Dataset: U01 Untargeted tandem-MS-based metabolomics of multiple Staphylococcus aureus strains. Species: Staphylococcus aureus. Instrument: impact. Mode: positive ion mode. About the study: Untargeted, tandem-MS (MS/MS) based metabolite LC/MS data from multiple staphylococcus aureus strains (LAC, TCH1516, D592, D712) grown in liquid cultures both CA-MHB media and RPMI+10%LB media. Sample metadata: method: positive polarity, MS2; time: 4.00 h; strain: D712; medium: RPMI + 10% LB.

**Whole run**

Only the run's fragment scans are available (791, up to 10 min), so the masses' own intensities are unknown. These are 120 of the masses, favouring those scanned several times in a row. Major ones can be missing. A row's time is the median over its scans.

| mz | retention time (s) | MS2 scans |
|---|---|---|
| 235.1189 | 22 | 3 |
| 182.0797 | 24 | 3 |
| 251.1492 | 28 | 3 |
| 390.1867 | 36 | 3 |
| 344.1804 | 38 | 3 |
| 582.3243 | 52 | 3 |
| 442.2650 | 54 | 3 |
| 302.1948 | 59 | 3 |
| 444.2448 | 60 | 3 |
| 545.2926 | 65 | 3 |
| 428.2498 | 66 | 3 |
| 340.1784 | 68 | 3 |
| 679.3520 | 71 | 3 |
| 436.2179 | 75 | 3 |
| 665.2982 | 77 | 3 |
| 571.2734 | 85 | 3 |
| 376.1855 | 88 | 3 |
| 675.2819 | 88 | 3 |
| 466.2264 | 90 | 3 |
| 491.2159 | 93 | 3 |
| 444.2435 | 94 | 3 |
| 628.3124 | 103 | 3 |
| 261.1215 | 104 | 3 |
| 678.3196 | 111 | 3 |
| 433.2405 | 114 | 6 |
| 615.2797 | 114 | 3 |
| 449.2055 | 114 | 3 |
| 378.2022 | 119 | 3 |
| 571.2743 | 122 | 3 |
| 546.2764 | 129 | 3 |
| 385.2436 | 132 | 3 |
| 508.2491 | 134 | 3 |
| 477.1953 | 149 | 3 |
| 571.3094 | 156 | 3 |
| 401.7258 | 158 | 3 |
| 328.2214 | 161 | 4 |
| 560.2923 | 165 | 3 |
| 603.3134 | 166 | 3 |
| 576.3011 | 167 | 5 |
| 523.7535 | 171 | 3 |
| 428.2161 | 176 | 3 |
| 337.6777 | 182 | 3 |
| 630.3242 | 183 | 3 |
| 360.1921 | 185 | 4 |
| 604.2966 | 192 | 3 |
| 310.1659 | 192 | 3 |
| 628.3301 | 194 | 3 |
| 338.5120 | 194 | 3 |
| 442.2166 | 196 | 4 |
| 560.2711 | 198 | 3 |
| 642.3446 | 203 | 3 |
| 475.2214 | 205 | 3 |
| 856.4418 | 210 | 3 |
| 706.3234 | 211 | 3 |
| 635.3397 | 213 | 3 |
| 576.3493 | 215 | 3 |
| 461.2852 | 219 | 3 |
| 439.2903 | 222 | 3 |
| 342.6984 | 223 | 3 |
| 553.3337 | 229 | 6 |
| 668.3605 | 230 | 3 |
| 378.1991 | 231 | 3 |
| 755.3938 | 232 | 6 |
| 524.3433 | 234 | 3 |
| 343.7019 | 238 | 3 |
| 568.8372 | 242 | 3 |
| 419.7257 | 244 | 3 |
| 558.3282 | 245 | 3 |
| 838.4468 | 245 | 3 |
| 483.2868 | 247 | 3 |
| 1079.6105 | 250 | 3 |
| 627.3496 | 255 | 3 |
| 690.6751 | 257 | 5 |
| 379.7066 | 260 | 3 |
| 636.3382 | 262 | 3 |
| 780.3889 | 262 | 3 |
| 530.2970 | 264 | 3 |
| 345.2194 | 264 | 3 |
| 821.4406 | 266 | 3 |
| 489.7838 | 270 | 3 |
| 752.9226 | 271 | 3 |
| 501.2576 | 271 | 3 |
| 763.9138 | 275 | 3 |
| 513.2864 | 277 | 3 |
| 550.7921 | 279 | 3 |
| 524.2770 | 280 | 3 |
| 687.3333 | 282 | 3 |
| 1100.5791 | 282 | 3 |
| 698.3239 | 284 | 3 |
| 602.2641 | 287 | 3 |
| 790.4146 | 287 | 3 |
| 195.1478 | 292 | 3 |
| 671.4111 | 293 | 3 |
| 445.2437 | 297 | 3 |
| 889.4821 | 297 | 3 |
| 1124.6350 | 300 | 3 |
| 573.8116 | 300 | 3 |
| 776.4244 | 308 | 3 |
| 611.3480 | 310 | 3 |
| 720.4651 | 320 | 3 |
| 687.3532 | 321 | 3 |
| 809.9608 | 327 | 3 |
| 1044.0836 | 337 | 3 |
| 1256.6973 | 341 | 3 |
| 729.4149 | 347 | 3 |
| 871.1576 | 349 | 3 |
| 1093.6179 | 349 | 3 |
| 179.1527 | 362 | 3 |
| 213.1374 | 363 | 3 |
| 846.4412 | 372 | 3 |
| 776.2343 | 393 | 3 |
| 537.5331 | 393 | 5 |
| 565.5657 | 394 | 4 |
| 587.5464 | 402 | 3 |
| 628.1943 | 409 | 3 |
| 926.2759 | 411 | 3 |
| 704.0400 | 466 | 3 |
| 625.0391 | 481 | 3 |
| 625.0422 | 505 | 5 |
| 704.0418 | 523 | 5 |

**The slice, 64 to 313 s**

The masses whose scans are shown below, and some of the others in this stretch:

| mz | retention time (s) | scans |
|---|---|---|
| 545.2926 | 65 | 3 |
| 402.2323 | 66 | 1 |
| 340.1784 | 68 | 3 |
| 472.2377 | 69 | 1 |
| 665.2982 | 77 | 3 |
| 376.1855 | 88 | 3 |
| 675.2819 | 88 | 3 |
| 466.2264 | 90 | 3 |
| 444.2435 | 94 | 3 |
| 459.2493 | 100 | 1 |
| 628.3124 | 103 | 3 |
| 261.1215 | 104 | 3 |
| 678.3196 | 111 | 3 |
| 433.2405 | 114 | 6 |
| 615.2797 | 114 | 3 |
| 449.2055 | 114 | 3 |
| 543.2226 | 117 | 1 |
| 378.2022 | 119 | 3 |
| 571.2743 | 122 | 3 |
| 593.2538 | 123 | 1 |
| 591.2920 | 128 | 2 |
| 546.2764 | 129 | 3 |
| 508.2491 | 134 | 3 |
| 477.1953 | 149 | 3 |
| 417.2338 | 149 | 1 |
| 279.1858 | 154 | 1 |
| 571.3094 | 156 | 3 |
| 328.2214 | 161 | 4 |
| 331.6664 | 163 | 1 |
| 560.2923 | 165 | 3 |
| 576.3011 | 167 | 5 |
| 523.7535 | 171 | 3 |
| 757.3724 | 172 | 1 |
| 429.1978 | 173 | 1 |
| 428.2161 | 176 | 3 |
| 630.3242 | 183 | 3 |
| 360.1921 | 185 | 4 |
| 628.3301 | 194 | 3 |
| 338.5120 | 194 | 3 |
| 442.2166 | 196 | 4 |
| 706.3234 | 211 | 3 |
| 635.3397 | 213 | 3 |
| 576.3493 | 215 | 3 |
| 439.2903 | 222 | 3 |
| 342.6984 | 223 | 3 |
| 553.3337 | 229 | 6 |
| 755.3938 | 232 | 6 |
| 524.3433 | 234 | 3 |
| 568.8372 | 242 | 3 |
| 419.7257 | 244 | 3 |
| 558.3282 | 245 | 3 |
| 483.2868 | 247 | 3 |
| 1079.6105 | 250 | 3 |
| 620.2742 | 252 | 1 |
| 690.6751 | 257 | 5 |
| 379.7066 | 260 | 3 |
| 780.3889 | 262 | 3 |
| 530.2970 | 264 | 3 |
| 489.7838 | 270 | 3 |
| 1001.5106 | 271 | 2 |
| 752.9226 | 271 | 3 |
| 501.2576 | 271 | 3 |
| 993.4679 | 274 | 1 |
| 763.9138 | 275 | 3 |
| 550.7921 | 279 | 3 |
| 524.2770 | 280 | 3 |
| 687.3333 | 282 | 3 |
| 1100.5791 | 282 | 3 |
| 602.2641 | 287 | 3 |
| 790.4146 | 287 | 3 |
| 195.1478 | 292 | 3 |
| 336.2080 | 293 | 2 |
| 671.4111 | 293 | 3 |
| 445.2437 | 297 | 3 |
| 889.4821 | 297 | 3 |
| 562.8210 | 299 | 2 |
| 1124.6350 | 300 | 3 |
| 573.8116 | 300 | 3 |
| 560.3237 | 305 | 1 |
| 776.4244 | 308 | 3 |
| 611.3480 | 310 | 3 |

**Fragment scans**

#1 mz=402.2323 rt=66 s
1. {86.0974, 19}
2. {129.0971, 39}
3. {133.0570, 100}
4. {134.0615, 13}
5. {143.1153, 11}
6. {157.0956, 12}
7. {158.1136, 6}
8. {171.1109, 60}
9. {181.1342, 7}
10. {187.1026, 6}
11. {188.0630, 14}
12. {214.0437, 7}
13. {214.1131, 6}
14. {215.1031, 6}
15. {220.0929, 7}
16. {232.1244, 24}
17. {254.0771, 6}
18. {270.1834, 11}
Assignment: Likely formula C17H31N5O6 ([M+H]+, ion C17H32N5O6+). A better scan would help confirm this.
Peak formulas, by exact mass: 157.0956 C7H13N2O2+; 171.1109 C8H15N2O2+; 214.0437 C7H8N3O5+ (loss of C10H24N2O)

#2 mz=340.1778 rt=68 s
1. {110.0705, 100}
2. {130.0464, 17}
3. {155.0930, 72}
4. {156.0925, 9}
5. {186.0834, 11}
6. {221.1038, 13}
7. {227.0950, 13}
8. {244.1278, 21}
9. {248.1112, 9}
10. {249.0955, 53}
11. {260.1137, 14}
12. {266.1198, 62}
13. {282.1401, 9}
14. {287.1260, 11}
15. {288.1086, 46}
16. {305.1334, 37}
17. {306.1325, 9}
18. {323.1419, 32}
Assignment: Likely metal adduct ion.

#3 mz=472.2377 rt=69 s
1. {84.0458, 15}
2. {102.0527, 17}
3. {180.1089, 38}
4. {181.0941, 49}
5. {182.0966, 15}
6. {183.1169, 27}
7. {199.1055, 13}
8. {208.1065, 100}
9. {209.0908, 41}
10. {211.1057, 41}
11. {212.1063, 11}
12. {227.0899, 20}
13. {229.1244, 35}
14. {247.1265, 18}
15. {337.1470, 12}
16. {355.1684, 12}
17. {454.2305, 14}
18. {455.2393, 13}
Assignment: Ion formula probably C20H34N5O8+. A better scan would help confirm this.
Peak formulas, by exact mass: 183.1169 C14H15+; 199.1055 C9H15N2O3+; 208.1065 C10H14N3O2+; 209.0908 C10H13N2O3+; 211.1057 C10H15N2O3+; 247.1265 C10H19N2O5+; 337.1470 C15H21N4O5+ (loss of C5H13NO3)

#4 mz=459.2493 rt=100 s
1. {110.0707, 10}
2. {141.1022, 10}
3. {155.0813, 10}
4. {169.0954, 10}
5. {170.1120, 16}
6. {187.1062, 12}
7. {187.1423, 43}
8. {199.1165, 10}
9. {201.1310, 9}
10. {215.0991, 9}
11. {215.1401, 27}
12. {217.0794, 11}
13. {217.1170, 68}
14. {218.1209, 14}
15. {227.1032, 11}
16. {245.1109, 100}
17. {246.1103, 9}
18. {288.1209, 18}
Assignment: Small ions: 141.1022 C7H13N2O+. Formula: undetermined. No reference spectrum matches.

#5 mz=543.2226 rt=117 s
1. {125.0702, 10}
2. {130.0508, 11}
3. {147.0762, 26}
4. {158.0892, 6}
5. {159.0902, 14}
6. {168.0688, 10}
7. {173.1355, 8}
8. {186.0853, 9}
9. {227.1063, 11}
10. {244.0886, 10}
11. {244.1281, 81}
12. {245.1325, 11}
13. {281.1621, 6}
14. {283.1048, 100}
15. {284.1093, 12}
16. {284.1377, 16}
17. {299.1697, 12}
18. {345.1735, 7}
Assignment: Ion formula probably C28H32N4NaO6+. A better scan would help confirm this.
Peak formulas, by exact mass: 125.0702 C6H9N2O+; 158.0892 C4H13N3NaO2+; 159.0902 C10H11N2+; 186.0853 C7H12N3O3+; 227.1063 C15H15O2+; 244.0886 C7H15N3NaO5+

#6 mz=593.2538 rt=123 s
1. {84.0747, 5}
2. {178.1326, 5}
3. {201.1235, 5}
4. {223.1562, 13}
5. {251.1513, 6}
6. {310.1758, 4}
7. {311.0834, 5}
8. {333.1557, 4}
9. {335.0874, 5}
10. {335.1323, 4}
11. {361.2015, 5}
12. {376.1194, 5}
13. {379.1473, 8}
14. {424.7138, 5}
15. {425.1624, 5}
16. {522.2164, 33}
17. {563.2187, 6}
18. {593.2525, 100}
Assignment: Likely formula C24H38N6O10 ([M+Na]+, ion C24H38N6NaO10+). This ion alone may not settle the call.
Peak formulas, by exact mass: 178.1326 C10H16N3+; 593.2525 precursor

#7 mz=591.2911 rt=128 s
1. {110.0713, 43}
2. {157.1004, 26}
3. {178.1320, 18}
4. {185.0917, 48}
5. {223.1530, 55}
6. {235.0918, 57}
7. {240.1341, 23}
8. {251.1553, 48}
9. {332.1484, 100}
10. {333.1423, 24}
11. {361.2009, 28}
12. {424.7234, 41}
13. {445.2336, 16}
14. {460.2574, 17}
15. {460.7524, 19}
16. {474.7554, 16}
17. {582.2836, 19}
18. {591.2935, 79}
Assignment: Neutral losses: C6H10O4 to 445.2336. Small ions: 157.1004 C12H13+. Formula: undetermined. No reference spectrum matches.

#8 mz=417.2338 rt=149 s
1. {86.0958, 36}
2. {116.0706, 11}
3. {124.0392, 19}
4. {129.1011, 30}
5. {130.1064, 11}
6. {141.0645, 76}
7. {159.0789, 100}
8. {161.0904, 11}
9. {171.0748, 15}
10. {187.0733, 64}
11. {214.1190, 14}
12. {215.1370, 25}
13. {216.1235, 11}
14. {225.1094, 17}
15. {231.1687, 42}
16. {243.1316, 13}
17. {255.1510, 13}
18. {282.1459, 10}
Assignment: Likely formula C18H32N4O7 ([M+H]+, ion C18H33N4O7+). A better scan would help confirm this.
Peak formulas, by exact mass: 86.0958 C5H12N+; 116.0706 C5H10NO2+; 124.0392 C6H6NO2+; 129.1011 C6H13N2O+; 141.0645 C6H9N2O2+; 159.0789 C11H11O+; 161.0904 C6H13N2O3+; 171.0748 C7H11N2O3+; 187.0733 C12H11O2+; 215.1370 C10H19N2O3+; 225.1094 C12H17O4+ (loss of C6H16N4O3); 231.1687 C11H23N2O3+ (loss of C7H10N2O4); 243.1316 C11H19N2O4+ (loss of C7H14N2O3); 255.1510 C9H23N2O6+ (loss of C9H10N2O)

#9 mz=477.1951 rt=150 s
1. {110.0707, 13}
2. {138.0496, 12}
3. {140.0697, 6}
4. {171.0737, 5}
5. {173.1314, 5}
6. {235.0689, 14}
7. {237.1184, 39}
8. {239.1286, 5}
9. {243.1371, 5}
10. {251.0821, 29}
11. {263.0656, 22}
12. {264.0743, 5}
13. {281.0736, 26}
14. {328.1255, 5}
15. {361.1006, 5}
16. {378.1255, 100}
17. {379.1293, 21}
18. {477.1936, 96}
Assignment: Likely formula C20H30N4O8 ([M+Na]+, ion C20H30N4NaO8+). Class: Polypeptides. A better scan would help confirm this.
Peak formulas, by exact mass: 110.0707 C5H8N3+; 140.0697 C7H10NO2+; 173.1314 C13H17+; 243.1371 C16H19O2+; 263.0656 C12H11N2O5+; 477.1936 precursor
Possible structures for C20H30N4O8 [M+Na]+ (probability): 0.20 CC(C)C(NC(=O)C1CCCN1C(=O)C(CCC(=O)O)NC(=O)C1CCC(=O)N1)C(=O)O (in silico); 0.80 something else

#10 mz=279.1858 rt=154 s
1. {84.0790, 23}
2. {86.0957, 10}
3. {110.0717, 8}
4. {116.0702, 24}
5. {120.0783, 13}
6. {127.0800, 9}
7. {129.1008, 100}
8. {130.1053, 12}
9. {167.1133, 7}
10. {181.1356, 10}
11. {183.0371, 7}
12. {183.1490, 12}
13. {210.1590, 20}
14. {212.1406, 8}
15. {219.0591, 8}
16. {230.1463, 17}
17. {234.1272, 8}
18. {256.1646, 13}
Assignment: Small ions: 116.0702 C5H10NO2+, 86.0957 C5H12N+, 84.0790 C5H10N+. Formula: undetermined. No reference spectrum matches.

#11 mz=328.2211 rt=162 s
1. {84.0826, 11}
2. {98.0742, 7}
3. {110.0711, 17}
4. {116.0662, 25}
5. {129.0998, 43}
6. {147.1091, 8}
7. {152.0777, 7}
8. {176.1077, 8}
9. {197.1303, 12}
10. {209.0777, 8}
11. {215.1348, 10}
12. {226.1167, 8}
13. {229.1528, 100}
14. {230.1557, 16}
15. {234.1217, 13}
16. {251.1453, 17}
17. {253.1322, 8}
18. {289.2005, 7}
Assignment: Ion formula probably C16H30N3O4+.
Peak formulas, by exact mass: 110.0711 C5H8N3+; 197.1303 C15H17+; 226.1167 C10H16N3O3+ (loss of C6H14O); 229.1528 C11H21N2O3+ (loss of C5H9NO)
Possible structures for C16H29N3O4 [M+H]+ (probability): 0.30 Diprotin B, CC(C)CC(NC(=O)C1CCCN1C(=O)C(N)C(C)C)C(=O)O; 0.07 CCC(C)C(NC(=O)C1CCCN1C(=O)C(N)C(C)C)C(=O)O; 0.63 something else

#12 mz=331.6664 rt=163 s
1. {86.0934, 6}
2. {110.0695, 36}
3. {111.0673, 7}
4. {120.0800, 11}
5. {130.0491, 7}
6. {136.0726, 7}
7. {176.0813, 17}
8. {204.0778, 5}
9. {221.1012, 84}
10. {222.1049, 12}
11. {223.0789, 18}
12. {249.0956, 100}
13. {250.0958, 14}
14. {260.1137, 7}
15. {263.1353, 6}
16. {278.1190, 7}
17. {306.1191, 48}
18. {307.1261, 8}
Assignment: Small ions: 130.0491 C5H8NO3+, 120.0800 C8H10N+. Formula: undetermined. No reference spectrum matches.

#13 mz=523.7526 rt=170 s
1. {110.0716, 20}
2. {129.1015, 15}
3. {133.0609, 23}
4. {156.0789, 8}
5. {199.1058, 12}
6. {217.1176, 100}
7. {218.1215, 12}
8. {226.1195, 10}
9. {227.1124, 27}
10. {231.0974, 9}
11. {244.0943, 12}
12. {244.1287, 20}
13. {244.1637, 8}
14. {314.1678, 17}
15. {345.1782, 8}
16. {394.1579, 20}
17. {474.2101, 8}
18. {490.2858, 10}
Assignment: Formula: undetermined. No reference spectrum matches.

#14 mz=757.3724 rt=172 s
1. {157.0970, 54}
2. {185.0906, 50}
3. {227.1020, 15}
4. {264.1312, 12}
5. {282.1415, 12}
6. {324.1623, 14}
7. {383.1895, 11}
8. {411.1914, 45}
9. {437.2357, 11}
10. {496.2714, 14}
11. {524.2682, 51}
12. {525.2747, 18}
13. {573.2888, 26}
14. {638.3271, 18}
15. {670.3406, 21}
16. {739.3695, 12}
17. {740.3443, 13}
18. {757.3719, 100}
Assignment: Likely formula C32H52N8O13 ([M+H]+, ion C32H53N8O13+).
Peak formulas, by exact mass: 157.0970 C7H13N2O2+; 185.0906 C8H13N2O3+; 264.1312 C13H18N3O3+; 282.1415 C13H20N3O4+; 670.3406 C29H48N7O11+ (loss of C3H5NO2); 740.3443 C32H50N7O13+ (loss of NH3); 757.3719 precursor

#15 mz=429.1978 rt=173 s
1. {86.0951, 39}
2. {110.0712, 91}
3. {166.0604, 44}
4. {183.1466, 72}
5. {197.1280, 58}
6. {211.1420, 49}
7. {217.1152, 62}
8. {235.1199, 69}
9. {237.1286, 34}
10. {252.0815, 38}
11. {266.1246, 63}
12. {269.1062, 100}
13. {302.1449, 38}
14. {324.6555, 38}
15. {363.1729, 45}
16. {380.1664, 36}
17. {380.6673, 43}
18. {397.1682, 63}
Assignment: Neutral losses: CH4O to 397.1682. Small ions: 86.0951 C5H12N+. Formula: undetermined. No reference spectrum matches.

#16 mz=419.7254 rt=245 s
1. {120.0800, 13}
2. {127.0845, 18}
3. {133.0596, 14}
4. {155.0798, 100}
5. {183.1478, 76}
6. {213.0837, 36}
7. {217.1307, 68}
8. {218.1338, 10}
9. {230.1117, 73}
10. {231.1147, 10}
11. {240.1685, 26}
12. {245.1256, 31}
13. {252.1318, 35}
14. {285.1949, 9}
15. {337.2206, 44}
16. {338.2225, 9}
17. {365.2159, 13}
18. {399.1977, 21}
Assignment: Small ions: 120.0800 C8H10N+. Formula: undetermined. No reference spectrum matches.

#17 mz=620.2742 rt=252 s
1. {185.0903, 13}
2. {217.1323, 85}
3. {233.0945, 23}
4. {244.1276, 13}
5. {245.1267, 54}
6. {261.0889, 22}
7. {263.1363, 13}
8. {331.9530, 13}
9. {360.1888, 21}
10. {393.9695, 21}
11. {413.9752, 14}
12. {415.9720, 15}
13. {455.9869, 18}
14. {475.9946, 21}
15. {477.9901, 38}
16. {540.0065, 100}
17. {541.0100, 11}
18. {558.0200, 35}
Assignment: Likely formula C29H41N5O8S ([M+H]+, ion C29H42N5O8S+). Much of the strong signal is not assigned to this ion.

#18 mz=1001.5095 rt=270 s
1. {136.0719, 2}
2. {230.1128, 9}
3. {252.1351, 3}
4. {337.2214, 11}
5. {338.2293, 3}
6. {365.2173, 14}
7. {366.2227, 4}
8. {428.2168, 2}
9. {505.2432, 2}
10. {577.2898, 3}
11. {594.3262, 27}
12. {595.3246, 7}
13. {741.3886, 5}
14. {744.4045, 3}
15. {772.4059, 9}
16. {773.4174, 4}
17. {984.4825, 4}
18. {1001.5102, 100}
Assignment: [M+H]+ of C50H68N10O12; a weak lead is CCC(C)C(NC(=O)C1CCCN1C(=O)CNC(=O)C1CCCN1C(=O)C(Cc1ccccc1)NC(=O)C1CCCN1C(=O)C(N)Cc1ccc(O)cc1)C(=O)N1CCCC1C(=O)NC(CC(N)=O)C(=O)O or something close to it. Class: Carboxylic acids and derivatives.
Peak formulas, by exact mass: 984.4825 C50H66N9O12+ (loss of NH3); 1001.5102 precursor
Possible structures for C50H68N10O12 [M+H]+ (probability): 0.38 CCC(C)C(NC(=O)C1CCCN1C(=O)CNC(=O)C1CCCN1C(=O)C(Cc1ccccc1)NC(=O)C1CCCN1C(=O)C(N)Cc1ccc(O)cc1)C(=O)N1CCCC1C(=O)NC(CC(N)=O)C(=O)O; 0.62 something else

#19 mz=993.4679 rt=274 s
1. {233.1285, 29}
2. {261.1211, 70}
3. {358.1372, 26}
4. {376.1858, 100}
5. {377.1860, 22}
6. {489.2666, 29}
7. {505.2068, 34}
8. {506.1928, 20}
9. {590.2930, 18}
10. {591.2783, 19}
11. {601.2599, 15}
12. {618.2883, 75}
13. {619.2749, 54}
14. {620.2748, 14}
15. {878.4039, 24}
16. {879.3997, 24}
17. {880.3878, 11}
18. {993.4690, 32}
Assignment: Likely formula C47H64N10O14 ([M+H]+, ion C47H65N10O14+). A better scan would help confirm this.
Peak formulas, by exact mass: 233.1285 C13H17N2O2+; 993.4690 precursor

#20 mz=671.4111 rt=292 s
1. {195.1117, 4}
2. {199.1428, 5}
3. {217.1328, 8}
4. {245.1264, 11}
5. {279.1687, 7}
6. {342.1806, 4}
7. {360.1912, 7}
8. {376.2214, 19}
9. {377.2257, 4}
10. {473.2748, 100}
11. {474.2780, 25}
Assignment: [M+H]+ of C35H54N6O7; a weak lead is CC(C)CC(NC(=O)C(Cc1ccccc1)NC(=O)C1CCCN1C(=O)C1CCCN1C(=O)C(NC(=O)C(N)C(C)C)C(C)C)C(=O)O or something close to it. Class: Polypeptides.
Peak formulas, by exact mass: 195.1117 C10H15N2O2+; 199.1428 C10H19N2O2+; 217.1328 C13H17N2O+; 245.1264 C14H17N2O2+; 279.1687 C15H23N2O3+; 473.2748 C25H37N4O5+ (loss of C10H18N2O2)

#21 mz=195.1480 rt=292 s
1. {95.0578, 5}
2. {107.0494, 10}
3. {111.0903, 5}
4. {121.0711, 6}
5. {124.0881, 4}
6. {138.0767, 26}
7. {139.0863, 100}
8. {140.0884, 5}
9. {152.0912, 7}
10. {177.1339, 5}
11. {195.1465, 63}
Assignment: Ion formula C11H19N2O+; adduct and structure open. Class: Diazines.
Peak formulas, by exact mass: 107.0494 C7H7O+ (loss of C4H12N2); 111.0903 C6H11N2+ (loss of C5H8O); 139.0863 C7H11N2O+ (loss of C4H8); 195.1465 precursor

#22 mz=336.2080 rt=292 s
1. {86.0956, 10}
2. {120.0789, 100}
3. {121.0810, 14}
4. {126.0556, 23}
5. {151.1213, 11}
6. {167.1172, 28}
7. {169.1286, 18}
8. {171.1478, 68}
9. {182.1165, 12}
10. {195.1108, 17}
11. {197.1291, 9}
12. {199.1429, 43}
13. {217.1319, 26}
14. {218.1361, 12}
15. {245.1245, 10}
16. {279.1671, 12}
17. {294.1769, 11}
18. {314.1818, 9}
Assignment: Small ions: 86.0956 C5H12N+. Formula: undetermined. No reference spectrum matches.

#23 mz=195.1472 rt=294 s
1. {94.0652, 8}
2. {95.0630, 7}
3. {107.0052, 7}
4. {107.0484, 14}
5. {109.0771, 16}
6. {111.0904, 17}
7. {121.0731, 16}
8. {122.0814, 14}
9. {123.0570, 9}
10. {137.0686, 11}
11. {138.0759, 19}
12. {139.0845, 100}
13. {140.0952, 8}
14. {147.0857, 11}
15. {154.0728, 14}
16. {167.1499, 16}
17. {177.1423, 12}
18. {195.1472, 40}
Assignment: Ion formula C11H19N2O+; adduct and structure open. Class: Diazines. A better scan would help confirm this.
Peak formulas, by exact mass: 94.0652 C6H8N+ (loss of C5H11NO); 107.0484 C7H7O+ (loss of C4H12N2); 111.0904 C6H11N2+ (loss of C5H8O); 137.0686 C7H9N2O+ (loss of C4H10); 139.0845 C7H11N2O+ (loss of C4H8); 195.1472 precursor

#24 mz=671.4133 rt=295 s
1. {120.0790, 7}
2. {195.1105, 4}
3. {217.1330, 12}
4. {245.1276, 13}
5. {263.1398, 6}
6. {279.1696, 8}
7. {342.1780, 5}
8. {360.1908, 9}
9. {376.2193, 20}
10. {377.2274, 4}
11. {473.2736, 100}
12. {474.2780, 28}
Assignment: [M+H]+ of C35H54N6O7; a weak lead is CC(C)CC(NC(=O)C(Cc1ccccc1)NC(=O)C1CCCN1C(=O)C1CCCN1C(=O)C(NC(=O)C(N)C(C)C)C(C)C)C(=O)O or something close to it. Class: Polypeptides.
Peak formulas, by exact mass: 120.0790 C8H10N+; 195.1105 C10H15N2O2+; 217.1330 C13H17N2O+; 245.1276 C14H17N2O2+; 279.1696 C15H23N2O3+; 342.1780 C19H24N3O3+; 473.2736 C25H37N4O5+ (loss of C10H18N2O2)

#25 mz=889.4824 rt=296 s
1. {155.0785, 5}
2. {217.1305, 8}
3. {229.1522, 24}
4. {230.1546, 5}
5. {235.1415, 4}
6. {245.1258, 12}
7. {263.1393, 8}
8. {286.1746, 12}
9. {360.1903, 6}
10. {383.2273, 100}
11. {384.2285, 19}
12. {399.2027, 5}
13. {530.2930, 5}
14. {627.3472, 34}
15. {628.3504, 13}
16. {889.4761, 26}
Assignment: [M+H]+ of C46H64N8O10; a weak lead is CCC(C)C(NC(=O)C1CCCN1C(=O)CNC(=O)C1CCCN1C(=O)C(Cc1ccccc1)NC(=O)C1CCCN1C(=O)C(Cc1ccc(O)cc1)NC(=O)C(N)C(C)C)C(=O)O or something close to it. Class: Carboxylic acids and derivatives.
Possible structures for C46H64N8O10 [M+H]+ (probability): 0.38 CCC(C)C(NC(=O)C1CCCN1C(=O)CNC(=O)C1CCCN1C(=O)C(Cc1ccccc1)NC(=O)C1CCCN1C(=O)C(Cc1ccc(O)cc1)NC(=O)C(N)C(C)C)C(=O)O; 0.62 something else

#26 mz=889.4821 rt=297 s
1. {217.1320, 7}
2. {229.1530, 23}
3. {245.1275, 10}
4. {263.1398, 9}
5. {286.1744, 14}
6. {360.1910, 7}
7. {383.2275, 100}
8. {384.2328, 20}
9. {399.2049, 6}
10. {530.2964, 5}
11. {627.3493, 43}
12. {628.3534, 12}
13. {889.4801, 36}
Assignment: [M+H]+ of C46H64N8O10; a weak lead is CCC(C)C(NC(=O)C1CCCN1C(=O)CNC(=O)C1CCCN1C(=O)C(Cc1ccccc1)NC(=O)C1CCCN1C(=O)C(Cc1ccc(O)cc1)NC(=O)C(N)C(C)C)C(=O)O or something close to it. Class: Carboxylic acids and derivatives.
Peak formulas, by exact mass: 217.1320 C13H17N2O+; 229.1530 C11H21N2O3+; 245.1275 C14H17N2O2+; 889.4801 precursor
Possible structures for C46H64N8O10 [M+H]+ (probability): 0.38 CCC(C)C(NC(=O)C1CCCN1C(=O)CNC(=O)C1CCCN1C(=O)C(Cc1ccccc1)NC(=O)C1CCCN1C(=O)C(Cc1ccc(O)cc1)NC(=O)C(N)C(C)C)C(=O)O; 0.62 something else

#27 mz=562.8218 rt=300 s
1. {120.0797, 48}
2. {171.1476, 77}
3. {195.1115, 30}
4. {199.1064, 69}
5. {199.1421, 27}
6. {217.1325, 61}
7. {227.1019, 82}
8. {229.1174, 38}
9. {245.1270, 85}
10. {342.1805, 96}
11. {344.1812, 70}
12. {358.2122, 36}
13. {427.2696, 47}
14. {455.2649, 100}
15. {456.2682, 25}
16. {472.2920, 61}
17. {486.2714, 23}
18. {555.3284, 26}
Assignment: Small ions: 120.0797 C8H10N+. Formula: undetermined. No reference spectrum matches.

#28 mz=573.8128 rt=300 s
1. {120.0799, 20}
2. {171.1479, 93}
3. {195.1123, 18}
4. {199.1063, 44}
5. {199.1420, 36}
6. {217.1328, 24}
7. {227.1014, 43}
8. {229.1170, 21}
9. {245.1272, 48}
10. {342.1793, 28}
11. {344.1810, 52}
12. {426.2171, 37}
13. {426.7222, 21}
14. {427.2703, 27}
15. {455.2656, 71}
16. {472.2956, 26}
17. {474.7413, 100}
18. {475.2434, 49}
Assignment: Small ions: 120.0799 C8H10N+. Formula: undetermined. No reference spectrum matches.

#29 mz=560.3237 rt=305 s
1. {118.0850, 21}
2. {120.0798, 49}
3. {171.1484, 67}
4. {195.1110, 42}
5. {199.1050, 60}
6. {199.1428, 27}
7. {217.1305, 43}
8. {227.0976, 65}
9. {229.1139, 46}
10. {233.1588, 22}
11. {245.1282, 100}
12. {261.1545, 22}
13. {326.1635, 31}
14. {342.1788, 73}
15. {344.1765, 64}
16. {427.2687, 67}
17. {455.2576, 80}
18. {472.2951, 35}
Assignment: Small ions: 120.0798 C8H10N+, 118.0850 C5H12NO2+. Formula: undetermined. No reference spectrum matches.

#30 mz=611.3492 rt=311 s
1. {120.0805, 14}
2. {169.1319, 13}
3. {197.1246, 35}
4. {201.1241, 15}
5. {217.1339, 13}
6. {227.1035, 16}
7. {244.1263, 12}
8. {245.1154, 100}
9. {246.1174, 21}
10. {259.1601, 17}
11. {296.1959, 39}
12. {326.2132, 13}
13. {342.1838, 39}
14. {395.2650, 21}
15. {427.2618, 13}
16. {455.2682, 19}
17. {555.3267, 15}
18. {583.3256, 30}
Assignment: Small ions: 120.0805 C8H10N+. Formula: undetermined. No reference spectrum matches.

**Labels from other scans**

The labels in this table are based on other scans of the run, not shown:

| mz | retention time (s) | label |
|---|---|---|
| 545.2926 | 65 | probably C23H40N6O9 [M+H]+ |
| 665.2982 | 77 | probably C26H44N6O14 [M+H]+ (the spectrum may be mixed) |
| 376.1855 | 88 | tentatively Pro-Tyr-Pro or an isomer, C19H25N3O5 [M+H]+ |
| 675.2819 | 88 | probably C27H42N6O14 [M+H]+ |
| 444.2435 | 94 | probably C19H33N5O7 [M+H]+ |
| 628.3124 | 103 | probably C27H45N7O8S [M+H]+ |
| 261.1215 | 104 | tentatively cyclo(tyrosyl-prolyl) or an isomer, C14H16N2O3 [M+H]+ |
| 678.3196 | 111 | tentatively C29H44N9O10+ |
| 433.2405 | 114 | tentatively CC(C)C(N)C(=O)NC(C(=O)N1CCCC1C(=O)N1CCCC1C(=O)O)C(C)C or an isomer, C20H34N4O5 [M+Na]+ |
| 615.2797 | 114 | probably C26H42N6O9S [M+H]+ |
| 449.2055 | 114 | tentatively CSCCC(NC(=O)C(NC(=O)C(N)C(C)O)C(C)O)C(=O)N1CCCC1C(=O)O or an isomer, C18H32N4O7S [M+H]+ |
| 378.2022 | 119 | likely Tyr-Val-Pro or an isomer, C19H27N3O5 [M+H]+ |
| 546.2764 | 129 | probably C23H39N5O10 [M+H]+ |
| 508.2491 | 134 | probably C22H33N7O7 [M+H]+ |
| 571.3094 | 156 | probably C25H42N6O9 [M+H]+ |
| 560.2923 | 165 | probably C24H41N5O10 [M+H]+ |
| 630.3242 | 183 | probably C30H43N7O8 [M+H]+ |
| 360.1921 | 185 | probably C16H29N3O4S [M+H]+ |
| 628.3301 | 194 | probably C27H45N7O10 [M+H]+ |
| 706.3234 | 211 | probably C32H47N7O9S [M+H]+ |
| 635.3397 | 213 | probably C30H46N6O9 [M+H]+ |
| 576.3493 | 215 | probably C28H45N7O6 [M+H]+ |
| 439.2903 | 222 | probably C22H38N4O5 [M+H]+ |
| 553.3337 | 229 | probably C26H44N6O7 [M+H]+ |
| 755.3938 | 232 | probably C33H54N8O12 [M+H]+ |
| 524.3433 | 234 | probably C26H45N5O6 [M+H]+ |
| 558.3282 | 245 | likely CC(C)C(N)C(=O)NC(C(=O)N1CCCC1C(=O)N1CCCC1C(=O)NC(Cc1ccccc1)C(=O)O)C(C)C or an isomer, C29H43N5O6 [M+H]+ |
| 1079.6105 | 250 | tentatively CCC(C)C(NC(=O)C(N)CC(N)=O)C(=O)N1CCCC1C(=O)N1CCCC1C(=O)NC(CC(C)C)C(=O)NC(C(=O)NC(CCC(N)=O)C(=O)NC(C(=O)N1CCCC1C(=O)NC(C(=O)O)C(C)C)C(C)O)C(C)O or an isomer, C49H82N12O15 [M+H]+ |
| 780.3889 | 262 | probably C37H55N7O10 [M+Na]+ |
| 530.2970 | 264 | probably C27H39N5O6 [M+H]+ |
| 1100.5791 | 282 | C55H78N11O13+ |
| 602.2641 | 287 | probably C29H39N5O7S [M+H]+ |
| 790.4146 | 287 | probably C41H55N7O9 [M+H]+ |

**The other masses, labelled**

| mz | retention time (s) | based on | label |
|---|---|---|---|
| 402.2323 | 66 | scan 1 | probably C17H31N5O6 [M+H]+ |
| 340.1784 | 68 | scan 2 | probably a metal adduct ion |
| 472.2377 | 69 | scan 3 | tentatively C20H34N5O8+ |
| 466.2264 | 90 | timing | probably [M+Na]+ of the molecule that gives 444.2435 (C19H33N5O7) |
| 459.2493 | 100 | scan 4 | unknown |
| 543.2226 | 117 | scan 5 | tentatively C28H32N4NaO6+ |
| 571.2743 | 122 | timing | probably [M+H]+ of the molecule that gives 593.2538 (C24H38N6O10) |
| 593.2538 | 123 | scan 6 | probably C24H38N6O10 [M+Na]+ |
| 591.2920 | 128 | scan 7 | unknown |
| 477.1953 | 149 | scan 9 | probably C20H30N4O8 [M+Na]+ |
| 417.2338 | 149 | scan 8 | probably C18H32N4O7 [M+H]+ |
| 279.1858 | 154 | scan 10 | unknown |
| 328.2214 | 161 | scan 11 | tentatively C16H30N3O4+ |
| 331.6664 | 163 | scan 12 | unknown |
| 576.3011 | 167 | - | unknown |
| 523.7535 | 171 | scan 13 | unknown |
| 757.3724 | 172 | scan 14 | probably C32H52N8O13 [M+H]+ |
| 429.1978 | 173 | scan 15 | unknown |
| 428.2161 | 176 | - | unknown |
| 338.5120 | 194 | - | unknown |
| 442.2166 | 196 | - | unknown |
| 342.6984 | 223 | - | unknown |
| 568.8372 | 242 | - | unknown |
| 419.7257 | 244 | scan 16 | unknown |
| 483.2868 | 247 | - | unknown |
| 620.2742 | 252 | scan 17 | probably C29H41N5O8S [M+H]+ (the spectrum may be mixed) |
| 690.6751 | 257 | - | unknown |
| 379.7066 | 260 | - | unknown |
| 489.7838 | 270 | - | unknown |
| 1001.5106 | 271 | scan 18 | tentatively CCC(C)C(NC(=O)C1CCCN1C(=O)CNC(=O)C1CCCN1C(=O)C(Cc1ccccc1)NC(=O)C1CCCN1C(=O)C(N)Cc1ccc(O)cc1)C(=O)N1CCCC1C(=O)NC(CC(N)=O)C(=O)O or an isomer, C50H68N10O12 [M+H]+ |
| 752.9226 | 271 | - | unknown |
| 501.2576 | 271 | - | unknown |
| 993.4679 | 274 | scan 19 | probably C47H64N10O14 [M+H]+ |
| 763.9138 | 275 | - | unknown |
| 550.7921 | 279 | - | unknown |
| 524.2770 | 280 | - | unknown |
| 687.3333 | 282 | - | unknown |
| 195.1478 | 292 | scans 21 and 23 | C11H19N2O+ |
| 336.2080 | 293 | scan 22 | unknown |
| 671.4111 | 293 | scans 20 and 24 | tentatively CC(C)CC(NC(=O)C(Cc1ccccc1)NC(=O)C1CCCN1C(=O)C1CCCN1C(=O)C(NC(=O)C(N)C(C)C)C(C)C)C(=O)O or an isomer, C35H54N6O7 [M+H]+ |
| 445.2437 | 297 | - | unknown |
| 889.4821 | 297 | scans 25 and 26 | tentatively CCC(C)C(NC(=O)C1CCCN1C(=O)CNC(=O)C1CCCN1C(=O)C(Cc1ccccc1)NC(=O)C1CCCN1C(=O)C(Cc1ccc(O)cc1)NC(=O)C(N)C(C)C)C(=O)O or an isomer, C46H64N8O10 [M+H]+ |
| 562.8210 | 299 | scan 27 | unknown |
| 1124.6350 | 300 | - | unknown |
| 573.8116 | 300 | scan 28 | unknown |
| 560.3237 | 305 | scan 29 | unknown |
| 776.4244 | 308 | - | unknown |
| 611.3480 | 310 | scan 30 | unknown |

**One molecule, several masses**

- At 94 s, 2 masses probably come from one molecule, C19H33N5O7: 444.2435 [M+H]+ and 466.2264 [M+Na]+.
- At 123 s, 2 masses probably come from one molecule, C24H38N6O10: 593.2538 [M+Na]+ and 571.2743 [M+H]+.